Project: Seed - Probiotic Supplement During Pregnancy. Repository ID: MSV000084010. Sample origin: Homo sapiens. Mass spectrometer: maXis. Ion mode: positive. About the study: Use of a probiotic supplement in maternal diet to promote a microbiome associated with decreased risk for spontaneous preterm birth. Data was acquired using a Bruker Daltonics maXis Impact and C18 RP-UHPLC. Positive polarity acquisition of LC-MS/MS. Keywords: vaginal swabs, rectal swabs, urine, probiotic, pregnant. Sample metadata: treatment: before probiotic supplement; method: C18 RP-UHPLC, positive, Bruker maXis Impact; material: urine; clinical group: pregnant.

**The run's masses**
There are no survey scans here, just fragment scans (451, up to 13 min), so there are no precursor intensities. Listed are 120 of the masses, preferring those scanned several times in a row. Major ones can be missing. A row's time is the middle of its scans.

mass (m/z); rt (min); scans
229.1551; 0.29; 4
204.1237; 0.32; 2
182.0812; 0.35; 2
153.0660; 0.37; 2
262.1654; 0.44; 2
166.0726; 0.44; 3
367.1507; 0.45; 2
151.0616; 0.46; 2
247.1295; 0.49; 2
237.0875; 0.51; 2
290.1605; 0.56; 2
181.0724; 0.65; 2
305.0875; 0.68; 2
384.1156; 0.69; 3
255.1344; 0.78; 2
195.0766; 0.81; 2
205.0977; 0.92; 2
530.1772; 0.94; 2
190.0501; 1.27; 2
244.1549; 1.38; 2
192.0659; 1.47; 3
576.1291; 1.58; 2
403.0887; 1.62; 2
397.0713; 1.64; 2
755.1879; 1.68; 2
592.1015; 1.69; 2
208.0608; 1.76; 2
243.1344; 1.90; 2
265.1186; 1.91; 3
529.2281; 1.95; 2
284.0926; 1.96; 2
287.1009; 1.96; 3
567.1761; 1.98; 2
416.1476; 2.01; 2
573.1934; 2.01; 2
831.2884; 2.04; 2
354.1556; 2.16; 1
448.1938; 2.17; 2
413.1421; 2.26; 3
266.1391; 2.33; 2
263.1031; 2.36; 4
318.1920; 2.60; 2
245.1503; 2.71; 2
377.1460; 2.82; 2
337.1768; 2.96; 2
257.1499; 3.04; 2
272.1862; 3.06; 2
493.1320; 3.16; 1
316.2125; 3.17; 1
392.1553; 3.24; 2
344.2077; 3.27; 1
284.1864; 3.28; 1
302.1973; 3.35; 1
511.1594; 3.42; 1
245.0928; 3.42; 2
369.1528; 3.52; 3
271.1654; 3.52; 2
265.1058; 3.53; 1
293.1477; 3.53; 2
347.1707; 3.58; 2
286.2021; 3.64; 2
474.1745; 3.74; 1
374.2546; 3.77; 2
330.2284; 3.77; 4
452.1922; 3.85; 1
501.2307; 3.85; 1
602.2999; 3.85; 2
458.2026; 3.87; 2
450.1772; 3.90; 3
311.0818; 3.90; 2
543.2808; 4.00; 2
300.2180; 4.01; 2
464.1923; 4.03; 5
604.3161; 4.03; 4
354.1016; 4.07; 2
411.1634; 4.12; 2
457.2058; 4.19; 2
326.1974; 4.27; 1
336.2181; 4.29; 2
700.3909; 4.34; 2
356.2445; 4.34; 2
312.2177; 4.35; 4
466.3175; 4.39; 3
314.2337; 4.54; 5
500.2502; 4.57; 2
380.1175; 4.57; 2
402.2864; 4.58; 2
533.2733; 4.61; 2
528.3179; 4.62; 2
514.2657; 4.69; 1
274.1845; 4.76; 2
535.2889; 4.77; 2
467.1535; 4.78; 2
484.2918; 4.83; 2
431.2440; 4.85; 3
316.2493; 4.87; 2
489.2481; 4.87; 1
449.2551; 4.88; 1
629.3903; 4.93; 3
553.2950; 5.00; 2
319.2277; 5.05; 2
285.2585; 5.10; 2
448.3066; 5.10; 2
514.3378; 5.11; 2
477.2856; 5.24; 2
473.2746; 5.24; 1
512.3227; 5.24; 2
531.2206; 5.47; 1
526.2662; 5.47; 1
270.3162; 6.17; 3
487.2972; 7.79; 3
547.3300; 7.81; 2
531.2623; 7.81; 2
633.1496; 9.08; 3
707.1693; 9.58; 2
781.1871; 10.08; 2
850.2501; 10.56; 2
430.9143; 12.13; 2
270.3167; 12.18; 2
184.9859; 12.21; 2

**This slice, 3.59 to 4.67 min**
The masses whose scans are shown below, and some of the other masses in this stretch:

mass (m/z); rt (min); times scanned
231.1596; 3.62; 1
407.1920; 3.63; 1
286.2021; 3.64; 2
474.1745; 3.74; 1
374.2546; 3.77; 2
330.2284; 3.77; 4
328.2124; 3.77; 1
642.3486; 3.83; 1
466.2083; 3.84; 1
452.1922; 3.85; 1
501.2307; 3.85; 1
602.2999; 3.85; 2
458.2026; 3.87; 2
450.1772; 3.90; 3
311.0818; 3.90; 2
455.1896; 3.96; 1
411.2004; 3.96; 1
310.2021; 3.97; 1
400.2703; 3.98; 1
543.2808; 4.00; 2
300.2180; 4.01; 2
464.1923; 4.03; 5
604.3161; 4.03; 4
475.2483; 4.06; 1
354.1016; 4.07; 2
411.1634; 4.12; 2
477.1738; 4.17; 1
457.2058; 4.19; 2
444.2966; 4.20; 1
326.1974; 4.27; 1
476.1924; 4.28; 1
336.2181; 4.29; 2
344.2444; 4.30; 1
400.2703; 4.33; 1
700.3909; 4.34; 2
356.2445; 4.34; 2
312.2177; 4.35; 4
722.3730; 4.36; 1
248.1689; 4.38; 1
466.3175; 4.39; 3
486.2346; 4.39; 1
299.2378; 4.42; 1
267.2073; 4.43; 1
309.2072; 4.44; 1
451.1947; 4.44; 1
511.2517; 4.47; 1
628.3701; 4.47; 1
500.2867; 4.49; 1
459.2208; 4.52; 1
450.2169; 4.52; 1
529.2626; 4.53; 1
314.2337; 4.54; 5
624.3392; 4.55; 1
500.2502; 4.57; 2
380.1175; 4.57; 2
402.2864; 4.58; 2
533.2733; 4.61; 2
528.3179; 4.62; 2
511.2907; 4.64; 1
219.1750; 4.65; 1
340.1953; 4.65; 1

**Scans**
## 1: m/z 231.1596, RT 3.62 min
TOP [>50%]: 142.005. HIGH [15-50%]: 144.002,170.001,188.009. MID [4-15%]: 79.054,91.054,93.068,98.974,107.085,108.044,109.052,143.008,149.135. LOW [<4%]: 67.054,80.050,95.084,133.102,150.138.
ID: Best ion formula, uncertain: C12H23O4+. This spectrum alone may not be enough to confirm it. Much of the strong signal is not assigned to this ion.

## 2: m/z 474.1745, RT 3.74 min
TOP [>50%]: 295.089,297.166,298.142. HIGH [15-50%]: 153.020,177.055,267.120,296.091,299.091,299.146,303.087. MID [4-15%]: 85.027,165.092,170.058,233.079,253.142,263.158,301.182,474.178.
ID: Best ion formula, uncertain: C22H29NNaO9+. Another ion of the same compound would help confirm this. Estimated probability 0.84.
Fragment ions: 85.027 C4H5O2+ | 170.058 C9H9NNaO+ | 177.055 C10H9O3+ | 253.142 C14H21O4+ | 267.120 C12H20NaO5+ | 298.142 C16H21NNaO3+ | 299.091 C17H15O5+ | 303.087 C19H13NO3+• | 474.178 precursor

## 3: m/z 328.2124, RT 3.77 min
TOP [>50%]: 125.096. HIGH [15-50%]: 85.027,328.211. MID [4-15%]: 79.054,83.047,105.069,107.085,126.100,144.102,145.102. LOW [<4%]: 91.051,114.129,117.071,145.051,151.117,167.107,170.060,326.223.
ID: Best ion formula, uncertain: C17H30NO5+. Estimated probability 0.66.
Fragment ions: 79.054 C6H7+ | 85.027 C4H5O2+ | 105.069 C8H9+ | 107.085 C8H11+ | 125.096 C8H13O+ | 144.102 C7H14NO2+ | 328.211 precursor

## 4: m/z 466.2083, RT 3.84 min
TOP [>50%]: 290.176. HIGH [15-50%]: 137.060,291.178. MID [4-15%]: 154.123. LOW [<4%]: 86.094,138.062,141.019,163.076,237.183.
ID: Precursor loses C6H8O6 to 290.176. Fragments with one fitting formula: 137.060 C8H9O2+.

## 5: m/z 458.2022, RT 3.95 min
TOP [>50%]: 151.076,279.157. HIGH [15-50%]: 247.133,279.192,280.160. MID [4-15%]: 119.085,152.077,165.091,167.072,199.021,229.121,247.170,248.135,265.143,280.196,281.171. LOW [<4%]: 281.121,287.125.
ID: Likely formula C21H28O10 ([M+NH4]+, ion C21H32NO10+). A better scan would help confirm this. Estimated probability 0.88.
Fragment ions: 119.085 C9H11+ | 151.076 C9H11O2+ | 165.091 C10H13O2+ | 247.133 C15H19O3+ | 247.170 C16H23O2+ | 265.143 C15H21O4+
Ranked candidates for C21H28O10 [M+NH4]+: 16% gamma-CEHC glucuronide, Cc1c(OC2OC(C(=O)O)C(O)C(O)C2O)cc2c(c1C)OC(C)(CCC(=O)O)CC2 | 84% none of these

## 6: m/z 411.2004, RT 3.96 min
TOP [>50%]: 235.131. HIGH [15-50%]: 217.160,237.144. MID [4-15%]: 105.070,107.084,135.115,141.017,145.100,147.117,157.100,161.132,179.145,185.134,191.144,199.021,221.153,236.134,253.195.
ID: Best ion formula, uncertain: C21H31O8+. A better scan would help confirm this.

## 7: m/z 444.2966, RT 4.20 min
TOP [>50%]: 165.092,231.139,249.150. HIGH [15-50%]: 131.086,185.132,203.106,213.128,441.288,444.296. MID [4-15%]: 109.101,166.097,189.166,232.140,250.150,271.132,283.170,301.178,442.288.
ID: Fragments with one fitting formula: 131.086 C10H11+, 109.101 C8H13+.

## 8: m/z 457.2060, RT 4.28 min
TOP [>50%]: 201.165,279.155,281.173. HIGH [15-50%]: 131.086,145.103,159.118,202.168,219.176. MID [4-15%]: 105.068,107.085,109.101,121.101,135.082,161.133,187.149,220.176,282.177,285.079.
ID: Best ion formula, uncertain: C20H34NaO10+. Another ion of the same compound would help confirm this.

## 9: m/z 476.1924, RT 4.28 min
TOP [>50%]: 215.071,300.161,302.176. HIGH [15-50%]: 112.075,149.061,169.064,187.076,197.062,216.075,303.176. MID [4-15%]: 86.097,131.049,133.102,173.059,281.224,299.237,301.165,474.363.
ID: Best ion formula, uncertain: C24H30NO9+. A better scan would help confirm this.

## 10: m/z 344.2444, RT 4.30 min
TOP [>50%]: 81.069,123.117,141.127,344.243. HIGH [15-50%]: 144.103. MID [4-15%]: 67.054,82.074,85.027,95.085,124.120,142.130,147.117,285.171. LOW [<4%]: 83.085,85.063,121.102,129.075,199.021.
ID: Likely formula C18H33NO5 ([M+H]+, ion C18H34NO5+). Estimated probability 0.85.
Fragment ions: 67.054 C5H7+ | 81.069 C6H9+ | 95.085 C7H11+ | 123.117 C9H15+ | 141.127 C9H17O+ | 144.103 C7H14NO2+ | 147.117 C11H15+ | 285.171 C15H25O5+ | 344.243 precursor

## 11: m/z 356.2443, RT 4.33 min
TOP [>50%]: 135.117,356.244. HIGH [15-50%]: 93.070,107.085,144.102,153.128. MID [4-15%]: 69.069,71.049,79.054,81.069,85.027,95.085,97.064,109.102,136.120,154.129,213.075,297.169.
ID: Likely formula C19H33NO5 ([M+H]+, ion C19H34NO5+). Estimated probability 0.71.
Fragment ions: 69.069 C5H9+ | 71.049 C4H7O+ | 79.054 C6H7+ | 81.069 C6H9+ | 93.070 C7H9+ | 95.085 C7H11+ | 97.064 C6H9O+ | 107.085 C8H11+ | 109.102 C8H13+ | 135.117 C10H15+ | 144.102 C7H14NO2+ | 153.128 C10H17O+ | 213.075 C10H13O5+ | 297.169 C16H25O5+ | 356.244 precursor

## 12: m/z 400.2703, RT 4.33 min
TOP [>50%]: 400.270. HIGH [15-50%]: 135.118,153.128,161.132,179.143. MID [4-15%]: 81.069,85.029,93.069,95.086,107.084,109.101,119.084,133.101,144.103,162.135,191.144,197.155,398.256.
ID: Likely formula C21H37NO6 ([M+H]+, ion C21H38NO6+). Estimated probability 0.83.
Fragment ions: 81.069 C6H9+ | 85.029 C4H5O2+ | 93.069 C7H9+ | 95.086 C7H11+ | 109.101 C8H13+ | 119.084 C9H11+ | 133.101 C10H13+ | 144.103 C7H14NO2+ | 153.128 C10H17O+ | 161.132 C12H17+ | 179.143 C12H19O+ | 191.144 C13H19O+ | 400.270 precursor

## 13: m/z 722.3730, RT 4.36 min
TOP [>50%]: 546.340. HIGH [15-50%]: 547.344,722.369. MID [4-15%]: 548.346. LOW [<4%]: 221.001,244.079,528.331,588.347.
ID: Likely formula C35H57NO13 ([M+Na]+, ion C35H57NNaO13+). Another ion of the same compound would help confirm this. Estimated probability 0.85.
Fragment ions: 546.340 C29H49NNaO7+ | 722.369 precursor

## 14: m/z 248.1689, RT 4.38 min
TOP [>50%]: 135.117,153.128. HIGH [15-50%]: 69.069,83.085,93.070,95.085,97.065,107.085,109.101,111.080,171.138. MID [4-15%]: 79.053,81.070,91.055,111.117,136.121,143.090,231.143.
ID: Best ion formula, uncertain: C12H26NO2S+. Another ion of the same compound would help confirm this. Estimated probability 0.81.
Fragment ions: 69.069 C5H9+ | 81.070 C6H9+ | 83.085 C6H11+ | 91.055 C7H7+ | 93.070 C7H9+ | 95.085 C7H11+ | 97.065 C6H9O+ | 107.085 C8H11+ | 109.101 C8H13+ | 111.080 C7H11O+ | 111.117 C8H15+ | 135.117 C10H15+ | 143.090 C8H15S+ | 153.128 C10H17O+ | 171.138 C10H19O2+

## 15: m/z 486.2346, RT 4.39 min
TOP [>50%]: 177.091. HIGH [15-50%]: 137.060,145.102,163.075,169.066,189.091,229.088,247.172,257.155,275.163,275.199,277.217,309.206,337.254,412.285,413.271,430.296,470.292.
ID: Ion formula C23H36NO10+; adduct and structure open. A better scan would help confirm this. Estimated probability 0.97.
Fragment ions: 137.060 C8H9O2+ | 145.102 C11H13+ | 163.075 C10H11O2+ | 177.091 C11H13O2+ | 189.091 C12H13O2+ | 229.088 C17H11N+• | 275.163 C17H23O3+ | 309.206 C18H29O4+

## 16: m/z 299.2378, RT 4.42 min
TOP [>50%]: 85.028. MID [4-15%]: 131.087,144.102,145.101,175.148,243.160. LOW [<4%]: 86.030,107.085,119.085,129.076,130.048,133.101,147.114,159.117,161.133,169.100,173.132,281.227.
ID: Ion formula C21H31O+; adduct and structure open. A better scan would help confirm this. Much of the strong signal is not assigned to this ion.

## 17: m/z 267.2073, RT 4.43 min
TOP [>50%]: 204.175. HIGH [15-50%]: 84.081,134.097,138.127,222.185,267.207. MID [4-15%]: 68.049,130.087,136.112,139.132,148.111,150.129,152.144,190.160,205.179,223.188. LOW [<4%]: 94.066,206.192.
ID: Tentatively 2-amino-6-(2-pentylpyrrol-1-yl)hexanoic acid, CCCCCc1cccn1CCCCC(N)C(=O)O (C15H26N2O2, [M+H]+). Estimated probability 0.60. Likely class: Carboxylic acids and derivatives.
Fragment ions: 68.049 C4H6N+ | 84.081 C5H10N+ | 130.087 C6H12NO2+ | 134.097 C9H12N+ | 136.112 C9H14N+ | 138.127 C9H16N+ | 152.144 C10H18N+ | 190.160 C13H20N+ | 204.175 C14H22N+ | 222.185 C14H24NO+ | 267.207 precursor
Ranked candidates for C15H26N2O2 [M+H]+: 60% 2-amino-6-(2-pentylpyrrol-1-yl)hexanoic acid, CCCCCc1cccn1CCCCC(N)C(=O)O | 3% CCCC=CCC=CC=NCCCCC(N)C(=O)O (in silico) | 37% none of these

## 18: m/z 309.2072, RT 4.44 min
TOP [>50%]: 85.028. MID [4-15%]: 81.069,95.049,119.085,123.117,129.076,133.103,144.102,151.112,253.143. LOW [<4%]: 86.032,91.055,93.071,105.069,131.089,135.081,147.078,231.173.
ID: Precursor loses C4H8 to 253.143. Fragments with one fitting formula: 151.112 C10H15O+, 144.102 C7H14NO2+, 123.117 C9H15+, 119.085 C9H11+, 85.028 C4H5O2+.

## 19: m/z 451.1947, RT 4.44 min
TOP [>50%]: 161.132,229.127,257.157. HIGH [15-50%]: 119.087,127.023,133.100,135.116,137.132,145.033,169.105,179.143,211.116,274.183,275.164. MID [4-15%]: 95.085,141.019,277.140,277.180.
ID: Ion formula C21H32NaO9+; adduct and structure open. A better scan would help confirm this.

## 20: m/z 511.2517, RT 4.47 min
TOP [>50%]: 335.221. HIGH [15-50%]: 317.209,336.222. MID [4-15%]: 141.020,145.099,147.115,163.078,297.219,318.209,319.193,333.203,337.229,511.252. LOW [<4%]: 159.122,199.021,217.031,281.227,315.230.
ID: Likely formula C24H40O10 ([M+Na]+, ion C24H40NaO10+). Estimated probability 0.85.
Fragment ions: 297.219 C19H30NaO+ | 317.209 C18H30NaO3+ | 333.203 C18H30NaO4+ | 335.221 C20H31O4+

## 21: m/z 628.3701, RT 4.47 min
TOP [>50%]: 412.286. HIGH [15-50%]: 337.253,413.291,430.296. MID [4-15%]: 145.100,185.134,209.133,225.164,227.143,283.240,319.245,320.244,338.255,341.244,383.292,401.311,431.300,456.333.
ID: Likely formula C32H53NO11 ([M+H]+, ion C32H54NO11+).

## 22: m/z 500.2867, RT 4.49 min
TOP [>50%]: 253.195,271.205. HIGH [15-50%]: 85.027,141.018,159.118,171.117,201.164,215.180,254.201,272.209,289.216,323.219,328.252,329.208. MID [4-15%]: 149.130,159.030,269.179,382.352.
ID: Likely formula C25H38O9 ([M+NH4]+, ion C25H42NO9+). Estimated probability 0.87.
Fragment ions: 141.018 C6H5O4+ | 159.030 C9H5NO2+• | 171.117 C13H15+ | 201.164 C15H21+ | 215.180 C16H23+ | 253.195 C19H25+ | 271.205 C19H27O+ | 289.216 C19H29O2+
Ranked candidates for C25H38O9 [M+NH4]+: 23% 11-beta-hydroxyandrosterone-3-glucuronide, CC12CC(O)C3C(CCC4CC(OC5OC(C(=O)O)C(O)C(O)C5O)CCC43C)C1CCC2=O | 77% none of these

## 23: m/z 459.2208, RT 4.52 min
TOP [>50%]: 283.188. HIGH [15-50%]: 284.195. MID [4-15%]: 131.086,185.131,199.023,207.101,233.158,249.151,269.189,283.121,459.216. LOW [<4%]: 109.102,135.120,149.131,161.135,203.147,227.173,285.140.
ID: Best ion formula, uncertain: C20H36NaO10+. Estimated probability 0.73.
Fragment ions: 131.086 C10H11+ | 185.131 C14H17+ | 199.023 C8H7O6+ | 207.101 C12H15O3+ | 269.189 C19H25O+ | 283.188 C14H28NaO4+ | 459.216 precursor

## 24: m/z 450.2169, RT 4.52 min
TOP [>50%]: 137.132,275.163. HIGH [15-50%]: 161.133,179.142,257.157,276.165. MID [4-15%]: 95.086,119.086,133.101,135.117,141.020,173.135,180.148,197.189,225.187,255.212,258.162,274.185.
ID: Fragments with one fitting formula: 137.132 C10H17+, 135.117 C10H15+, 133.101 C10H13+, 119.086 C9H11+.

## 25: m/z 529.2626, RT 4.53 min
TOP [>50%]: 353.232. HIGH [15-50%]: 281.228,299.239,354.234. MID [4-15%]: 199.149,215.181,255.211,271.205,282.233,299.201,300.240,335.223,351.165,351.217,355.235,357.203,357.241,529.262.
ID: Best ion formula, uncertain: C24H42NaO11+. Another ion of the same compound would help confirm this. Estimated probability 0.81.
Fragment ions: 255.211 C19H27+ | 271.205 C19H27O+ | 351.165 C15H27O9+ | 351.217 C20H31O5+ | 353.232 C20H33O5+ | 529.262 precursor

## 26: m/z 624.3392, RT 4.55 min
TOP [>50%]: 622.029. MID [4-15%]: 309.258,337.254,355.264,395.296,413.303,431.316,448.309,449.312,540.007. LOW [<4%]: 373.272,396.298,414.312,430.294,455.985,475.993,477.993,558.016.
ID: Best ion formula, uncertain: C32H50NO11+. This spectrum alone may not be enough to confirm it. Much of the strong signal is not assigned to this ion.

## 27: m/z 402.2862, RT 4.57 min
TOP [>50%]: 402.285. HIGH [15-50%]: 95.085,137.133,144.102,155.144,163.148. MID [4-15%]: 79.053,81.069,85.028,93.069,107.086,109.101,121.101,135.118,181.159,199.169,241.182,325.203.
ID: Likely formula C21H39NO6 ([M+H]+, ion C21H40NO6+). Estimated probability 0.89.
Fragment ions: 81.069 C6H9+ | 85.028 C4H5O2+ | 93.069 C7H9+ | 95.085 C7H11+ | 107.086 C8H11+ | 109.101 C8H13+ | 121.101 C9H13+ | 135.118 C10H15+ | 137.133 C10H17+ | 144.102 C7H14NO2+ | 155.144 C10H19O+ | 163.148 C12H19+ | 181.159 C12H21O+ | 199.169 C12H23O2+ | 402.285 precursor

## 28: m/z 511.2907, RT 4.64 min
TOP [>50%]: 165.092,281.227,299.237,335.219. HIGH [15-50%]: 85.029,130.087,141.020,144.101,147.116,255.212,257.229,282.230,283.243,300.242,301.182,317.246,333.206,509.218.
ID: Best ion formula, uncertain: C27H43O9+. A better scan would help confirm this.

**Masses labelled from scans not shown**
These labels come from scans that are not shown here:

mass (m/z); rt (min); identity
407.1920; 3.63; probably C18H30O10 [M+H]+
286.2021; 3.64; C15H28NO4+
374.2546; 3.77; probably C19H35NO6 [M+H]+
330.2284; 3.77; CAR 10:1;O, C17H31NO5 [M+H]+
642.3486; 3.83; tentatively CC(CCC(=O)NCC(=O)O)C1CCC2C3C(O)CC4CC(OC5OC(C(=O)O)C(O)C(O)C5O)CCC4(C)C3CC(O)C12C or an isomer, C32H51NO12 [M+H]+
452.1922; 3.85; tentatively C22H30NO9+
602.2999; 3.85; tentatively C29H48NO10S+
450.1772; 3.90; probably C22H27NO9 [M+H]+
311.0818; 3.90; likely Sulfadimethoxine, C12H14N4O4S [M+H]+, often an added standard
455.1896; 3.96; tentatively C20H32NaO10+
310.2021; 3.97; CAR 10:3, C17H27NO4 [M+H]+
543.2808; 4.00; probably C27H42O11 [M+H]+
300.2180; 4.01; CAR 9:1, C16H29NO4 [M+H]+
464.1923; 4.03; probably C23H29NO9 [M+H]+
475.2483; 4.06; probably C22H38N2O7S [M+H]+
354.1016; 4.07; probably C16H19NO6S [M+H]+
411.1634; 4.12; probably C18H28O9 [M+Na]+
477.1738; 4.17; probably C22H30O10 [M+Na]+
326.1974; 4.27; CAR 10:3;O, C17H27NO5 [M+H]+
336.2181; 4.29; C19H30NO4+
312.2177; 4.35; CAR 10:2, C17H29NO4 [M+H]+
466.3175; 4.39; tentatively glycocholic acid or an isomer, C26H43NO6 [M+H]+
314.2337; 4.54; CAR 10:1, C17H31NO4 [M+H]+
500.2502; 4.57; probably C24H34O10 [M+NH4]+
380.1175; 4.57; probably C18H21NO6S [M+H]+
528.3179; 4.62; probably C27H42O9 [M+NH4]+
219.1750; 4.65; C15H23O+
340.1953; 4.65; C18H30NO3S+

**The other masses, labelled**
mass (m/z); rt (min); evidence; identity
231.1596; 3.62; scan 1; tentatively C12H23O4+ (the spectrum may be mixed)
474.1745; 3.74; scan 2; tentatively C22H29NNaO9+
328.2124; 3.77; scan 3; tentatively C17H30NO5+
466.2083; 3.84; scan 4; unknown
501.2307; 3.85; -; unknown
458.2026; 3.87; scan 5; probably C21H28O10 [M+NH4]+
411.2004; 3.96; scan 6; tentatively C21H31O8+
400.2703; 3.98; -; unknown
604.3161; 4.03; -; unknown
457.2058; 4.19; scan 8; tentatively C20H34NaO10+
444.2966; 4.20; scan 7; unknown
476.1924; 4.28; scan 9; tentatively C24H30NO9+
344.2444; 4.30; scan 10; probably C18H33NO5 [M+H]+
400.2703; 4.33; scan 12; probably C21H37NO6 [M+H]+
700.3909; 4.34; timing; probably [M+H]+ of the molecule that gives 722.3730 (C35H57NO13)
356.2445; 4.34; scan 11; probably C19H33NO5 [M+H]+
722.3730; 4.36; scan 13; probably C35H57NO13 [M+Na]+
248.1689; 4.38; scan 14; tentatively C12H26NO2S+
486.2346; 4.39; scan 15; probably C23H36NO10+
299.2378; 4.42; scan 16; probably C21H31O+ (the spectrum may be mixed)
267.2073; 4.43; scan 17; tentatively 2-amino-6-(2-pentylpyrrol-1-yl)hexanoic acid, C15H26N2O2 [M+H]+
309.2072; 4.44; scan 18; unknown
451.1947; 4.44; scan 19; probably C21H32NaO9+
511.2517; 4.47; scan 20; probably C24H40O10 [M+Na]+
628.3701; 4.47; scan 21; probably C32H53NO11 [M+H]+
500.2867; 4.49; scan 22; probably C25H38O9 [M+NH4]+
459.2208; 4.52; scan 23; tentatively C20H36NaO10+
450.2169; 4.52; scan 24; unknown
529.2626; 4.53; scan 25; tentatively C24H42NaO11+
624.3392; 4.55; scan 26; tentatively C32H50NO11+ (the spectrum may be mixed)
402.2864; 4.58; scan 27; probably C21H39NO6 [M+H]+
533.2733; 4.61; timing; probably [M+Na]+ of the molecule that gives 528.3179 (C27H42O9)
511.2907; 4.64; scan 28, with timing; probably [M+H]+ of the molecule that gives 528.3179 (C27H42O9)

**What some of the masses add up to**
- At 4.36 min, 2 masses probably come from one molecule, C35H57NO13: 722.3730 [M+Na]+ and 700.3909 [M+H]+.
- At 4.62 min, 3 masses probably come from one molecule, C27H42O9: 528.3179 [M+NH4]+, 511.2907 [M+H]+ and 533.2733 [M+Na]+.